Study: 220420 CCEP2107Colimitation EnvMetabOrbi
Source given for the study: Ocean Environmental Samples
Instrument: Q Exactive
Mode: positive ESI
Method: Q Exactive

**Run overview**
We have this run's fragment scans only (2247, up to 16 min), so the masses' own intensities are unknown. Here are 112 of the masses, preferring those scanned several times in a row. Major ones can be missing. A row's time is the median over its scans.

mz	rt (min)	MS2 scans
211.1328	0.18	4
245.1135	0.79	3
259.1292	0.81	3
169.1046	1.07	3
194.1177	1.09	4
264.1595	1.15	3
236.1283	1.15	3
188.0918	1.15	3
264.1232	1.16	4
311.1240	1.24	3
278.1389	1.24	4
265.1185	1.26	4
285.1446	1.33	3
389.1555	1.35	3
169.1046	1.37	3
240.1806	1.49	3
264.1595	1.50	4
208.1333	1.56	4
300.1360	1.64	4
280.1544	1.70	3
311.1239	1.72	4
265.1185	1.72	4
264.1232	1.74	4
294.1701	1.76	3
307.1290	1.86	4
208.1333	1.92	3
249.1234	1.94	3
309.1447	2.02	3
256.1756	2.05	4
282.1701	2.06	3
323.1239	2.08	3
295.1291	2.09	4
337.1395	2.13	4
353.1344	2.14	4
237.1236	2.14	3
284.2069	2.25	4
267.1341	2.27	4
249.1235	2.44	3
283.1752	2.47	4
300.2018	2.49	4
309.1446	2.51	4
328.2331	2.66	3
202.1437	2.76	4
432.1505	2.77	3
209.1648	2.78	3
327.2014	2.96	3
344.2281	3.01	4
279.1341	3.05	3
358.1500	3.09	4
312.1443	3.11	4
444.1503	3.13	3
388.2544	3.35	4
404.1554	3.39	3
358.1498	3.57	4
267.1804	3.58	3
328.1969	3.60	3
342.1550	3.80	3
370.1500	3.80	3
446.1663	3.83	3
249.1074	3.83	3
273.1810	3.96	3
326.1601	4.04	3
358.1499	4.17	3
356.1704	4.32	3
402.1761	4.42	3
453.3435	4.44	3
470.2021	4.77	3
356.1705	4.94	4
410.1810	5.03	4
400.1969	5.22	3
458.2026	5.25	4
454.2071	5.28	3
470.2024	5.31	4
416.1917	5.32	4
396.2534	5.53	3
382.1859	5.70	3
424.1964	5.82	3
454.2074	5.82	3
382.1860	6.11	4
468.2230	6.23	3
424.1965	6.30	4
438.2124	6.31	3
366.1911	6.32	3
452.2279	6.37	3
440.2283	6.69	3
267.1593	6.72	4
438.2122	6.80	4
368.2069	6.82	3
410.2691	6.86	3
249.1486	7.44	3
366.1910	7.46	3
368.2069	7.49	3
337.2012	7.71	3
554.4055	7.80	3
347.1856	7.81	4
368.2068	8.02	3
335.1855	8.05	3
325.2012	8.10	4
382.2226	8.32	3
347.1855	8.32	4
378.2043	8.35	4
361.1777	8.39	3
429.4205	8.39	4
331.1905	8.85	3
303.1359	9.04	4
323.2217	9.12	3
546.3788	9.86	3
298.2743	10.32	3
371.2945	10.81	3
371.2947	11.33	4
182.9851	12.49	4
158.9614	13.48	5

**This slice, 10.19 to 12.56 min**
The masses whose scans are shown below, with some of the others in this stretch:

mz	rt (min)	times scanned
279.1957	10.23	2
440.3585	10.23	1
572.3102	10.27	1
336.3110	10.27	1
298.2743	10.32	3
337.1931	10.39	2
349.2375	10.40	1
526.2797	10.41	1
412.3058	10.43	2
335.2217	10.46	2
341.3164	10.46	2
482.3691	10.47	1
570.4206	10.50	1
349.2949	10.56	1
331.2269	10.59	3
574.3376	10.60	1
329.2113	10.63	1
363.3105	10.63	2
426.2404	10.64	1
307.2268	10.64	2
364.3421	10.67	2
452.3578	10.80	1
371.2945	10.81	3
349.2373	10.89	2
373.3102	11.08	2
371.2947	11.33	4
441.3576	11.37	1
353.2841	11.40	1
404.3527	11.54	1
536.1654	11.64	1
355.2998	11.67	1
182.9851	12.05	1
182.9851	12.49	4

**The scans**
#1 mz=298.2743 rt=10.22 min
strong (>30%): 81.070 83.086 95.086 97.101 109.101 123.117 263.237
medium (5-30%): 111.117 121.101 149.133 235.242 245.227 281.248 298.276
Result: The ion is C18H36NO2+. (p = 1.00). Class: Fatty Acyls.
Peaks:
298.276 C18H36NO2+ precursor
281.248 C18H33O2+ (loss of NH3)
263.237 C18H31O+ (loss of H2O + NH3)
245.227 C18H29+ (loss of 2 H2O + NH3)
235.242 C17H31+ (loss of CH5NO2)
149.133 C11H17+
123.117 C9H15+
121.101 C9H13+
111.117 C8H15+
109.101 C8H13+
97.101 C7H13+
95.086 C7H11+
83.086 C6H11+
81.070 C6H9+

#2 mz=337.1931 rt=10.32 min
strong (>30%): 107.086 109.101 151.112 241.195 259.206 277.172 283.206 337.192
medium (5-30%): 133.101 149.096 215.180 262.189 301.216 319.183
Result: Neutral losses: H2O to 319.183, HCl to 301.216, C2H4O2 to 277.172. Low-mass fragments fit 151.112 C10H15O+, 149.096 C10H13O+, 133.101 C10H13+, 109.101 C8H13+, 107.086 C8H11+. Tentative formulas, best first: C20H30ClO2+ 0.37.

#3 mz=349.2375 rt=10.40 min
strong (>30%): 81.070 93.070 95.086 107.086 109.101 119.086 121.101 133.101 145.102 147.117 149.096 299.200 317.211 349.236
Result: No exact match. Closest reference: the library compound, CC(=O)OCC(=CC(=O)O)CCC1=C(C)CC(=O)C2C(C)(C)CCCC12C ([M+H]+ 377.2323), shifted by -27.9949 (-CO). Likely C21H32O4, observed as [M+H]+. The link is tentative.
Peaks:
349.236 C21H33O4+ precursor
317.211 C20H29O3+ (loss of CH4O)
299.200 C20H27O2+
149.096 C10H13O+
147.117 C11H15+
145.102 C11H13+
133.101 C10H13+
121.101 C9H13+
119.086 C9H11+
109.101 C8H13+
107.086 C8H11+
95.086 C7H11+
93.070 C7H9+
81.070 C6H9+

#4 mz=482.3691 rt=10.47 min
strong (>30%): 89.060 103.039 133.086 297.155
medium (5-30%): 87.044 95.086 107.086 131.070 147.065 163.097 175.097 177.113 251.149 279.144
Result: Likely formula C24H48O8 ([M+NH4]+, ion C24H52NO8+). (p = 0.97).
Peaks:
297.155 C12H25O8+
251.149 C11H23O6+
177.113 C8H17O4+
175.097 C8H15O4+
163.097 C7H15O4+
147.065 C6H11O4+
133.086 C6H13O3+
131.070 C6H11O3+
107.086 C8H11+
103.039 C4H7O3+
95.086 C7H11+
89.060 C4H9O2+
87.044 C4H7O2+

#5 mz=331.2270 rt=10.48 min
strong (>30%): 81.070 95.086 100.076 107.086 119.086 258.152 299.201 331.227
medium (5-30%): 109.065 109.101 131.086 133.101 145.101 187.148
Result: The ion is C21H31O3+. (p = 1.00).
Peaks:
331.227 C21H31O3+ precursor
299.201 C20H27O2+ (loss of CH4O)
187.148 C14H19+
145.101 C11H13+
133.101 C10H13+
131.086 C10H11+
119.086 C9H11+
109.101 C8H13+
109.065 C7H9O+
107.086 C8H11+
95.086 C7H11+
81.070 C6H9+

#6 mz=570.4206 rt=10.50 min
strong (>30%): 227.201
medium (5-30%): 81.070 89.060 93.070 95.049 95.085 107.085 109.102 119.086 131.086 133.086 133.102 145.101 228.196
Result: Likely formula C28H56O10 ([M+NH4]+, ion C28H60NO10+). (p = 0.96).
Peaks:
228.196 C13H26NO2+
227.201 C14H27O2+
145.101 C11H13+
133.102 C10H13+
133.086 C6H13O3+
131.086 C10H11+
119.086 C9H11+
109.102 C8H13+
107.085 C8H11+
95.085 C7H11+
95.049 C6H7O+
93.070 C7H9+
89.060 C4H9O2+
81.070 C6H9+
Structure candidates for C28H56O10 [M+NH4]+, most likely first:
CCCCCCCCCCCC(=O)OCCOCCOCCOCCOCCOCCOCCOCCO, p=0.49
none of these, p=0.51

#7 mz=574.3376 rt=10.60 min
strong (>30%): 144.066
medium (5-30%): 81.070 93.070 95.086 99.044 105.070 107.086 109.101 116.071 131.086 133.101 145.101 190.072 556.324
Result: The ion is C32H48NO8+. (p = 0.91).
Peaks:
190.072 C7H12NO5+
145.101 C11H13+
144.066 C6H10NO3+
133.101 C10H13+
131.086 C10H11+
116.071 C5H10NO2+
109.101 C8H13+
107.086 C8H11+
105.070 C8H9+
99.044 C5H7O2+
95.086 C7H11+
93.070 C7H9+
81.070 C6H9+

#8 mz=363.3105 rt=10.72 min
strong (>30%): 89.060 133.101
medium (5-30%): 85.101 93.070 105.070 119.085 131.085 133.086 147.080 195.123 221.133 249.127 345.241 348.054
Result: Likely 3,6,9,12-Tetraoxatetracosan-1-ol, CCCCCCCCCCCCOCCOCCOCCOCCO or a close isomer (C20H42O5, [M+H]+). (p = 0.76). Class: Organooxygen compounds.
Peaks:
195.123 C8H19O5+
133.101 C10H13+
131.085 C10H11+
119.085 C9H11+
105.070 C8H9+
93.070 C7H9+
85.101 C6H13+
Structure candidates for C20H42O5 [M+H]+, most likely first:
3,6,9,12-Tetraoxatetracosan-1-ol, CCCCCCCCCCCCOCCOCCOCCOCCO, p=0.22
none of these, p=0.78

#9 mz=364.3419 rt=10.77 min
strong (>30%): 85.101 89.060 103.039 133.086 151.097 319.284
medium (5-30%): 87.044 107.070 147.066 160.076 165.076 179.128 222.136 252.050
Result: Likely formula C20H42O4 ([M+NH4]+, ion C20H46NO4+). (p = 0.86). Class: Organooxygen compounds.
Peaks:
319.284 C18H39O4+ (loss of C2H7N)
179.128 C8H19O4+
151.097 C6H15O4+
107.070 C4H11O3+
103.039 C4H7O3+
87.044 C4H7O2+
85.101 C6H13+
Structure candidates for C20H42O4 [M+NH4]+, most likely first:
2-[2-(2-tetradecoxyethoxy)ethoxy]ethanol, CCCCCCCCCCCCCCOCCOCCOCCO, p=0.45
none of these, p=0.55

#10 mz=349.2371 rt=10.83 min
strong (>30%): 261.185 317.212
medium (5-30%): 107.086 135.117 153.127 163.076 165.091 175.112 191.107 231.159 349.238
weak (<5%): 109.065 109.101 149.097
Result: Likely formula C21H32O4 ([M+H]+, ion C21H33O4+). (p = 0.89).
Peaks:
349.238 C21H33O4+ precursor
317.212 C20H29O3+ (loss of CH4O)
261.185 C17H25O2+ (loss of C4H8O2)
231.159 C12H23O4+
191.107 C12H15O2+
175.112 C12H15O+
165.091 C10H13O2+
163.076 C10H11O2+
153.127 C10H17O+
149.097 C10H13O+
135.117 C10H15+
107.086 C8H11+

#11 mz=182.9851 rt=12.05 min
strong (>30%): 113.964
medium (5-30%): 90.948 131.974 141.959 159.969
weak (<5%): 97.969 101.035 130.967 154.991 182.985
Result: Likely inorganic or metal-containing ion. (p = 0.80)

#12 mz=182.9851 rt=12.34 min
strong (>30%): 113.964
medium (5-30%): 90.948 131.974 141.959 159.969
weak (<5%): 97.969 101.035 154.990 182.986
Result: Likely inorganic or metal-containing ion. (p = 0.80)

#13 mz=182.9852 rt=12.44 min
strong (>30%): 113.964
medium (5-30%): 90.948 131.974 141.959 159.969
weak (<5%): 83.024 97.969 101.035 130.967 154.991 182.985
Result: Likely inorganic or metal-containing ion. (p = 0.80)

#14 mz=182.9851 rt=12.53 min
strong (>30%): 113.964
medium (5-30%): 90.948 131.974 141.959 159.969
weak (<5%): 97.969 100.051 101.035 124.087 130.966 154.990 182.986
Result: Likely inorganic or metal-containing ion. (p = 0.80)

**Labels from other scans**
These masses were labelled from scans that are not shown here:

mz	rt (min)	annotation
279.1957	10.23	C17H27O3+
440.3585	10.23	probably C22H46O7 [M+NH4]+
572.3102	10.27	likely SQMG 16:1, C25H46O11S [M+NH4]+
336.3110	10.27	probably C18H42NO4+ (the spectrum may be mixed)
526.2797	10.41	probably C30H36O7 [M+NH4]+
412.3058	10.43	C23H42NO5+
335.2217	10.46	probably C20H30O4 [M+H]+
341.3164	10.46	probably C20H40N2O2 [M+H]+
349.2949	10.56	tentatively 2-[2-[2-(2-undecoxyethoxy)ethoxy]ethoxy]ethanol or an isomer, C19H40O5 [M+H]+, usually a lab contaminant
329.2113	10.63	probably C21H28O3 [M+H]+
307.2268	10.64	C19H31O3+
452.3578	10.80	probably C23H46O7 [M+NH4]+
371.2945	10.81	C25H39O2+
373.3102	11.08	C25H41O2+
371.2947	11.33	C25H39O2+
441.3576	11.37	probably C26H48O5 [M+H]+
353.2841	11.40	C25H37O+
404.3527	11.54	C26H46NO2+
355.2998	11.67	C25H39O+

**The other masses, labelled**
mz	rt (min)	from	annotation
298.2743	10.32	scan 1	C18H36NO2+
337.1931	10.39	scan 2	not assigned
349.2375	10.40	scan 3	probably C21H32O4 [M+H]+
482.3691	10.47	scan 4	probably C24H48O8 [M+NH4]+
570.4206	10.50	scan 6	probably C28H56O10 [M+NH4]+
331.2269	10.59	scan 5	C21H31O3+
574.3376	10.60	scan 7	C32H48NO8+
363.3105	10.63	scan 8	likely 3,6,9,12-Tetraoxatetracosan-1-ol or an isomer, C20H42O5 [M+H]+, usually a lab contaminant
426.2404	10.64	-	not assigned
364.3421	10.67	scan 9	probably C20H42O4 [M+NH4]+
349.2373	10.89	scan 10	probably C21H32O4 [M+H]+
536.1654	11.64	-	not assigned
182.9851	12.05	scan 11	probably an inorganic or metal-containing ion
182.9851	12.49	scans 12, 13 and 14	probably an inorganic or metal-containing ion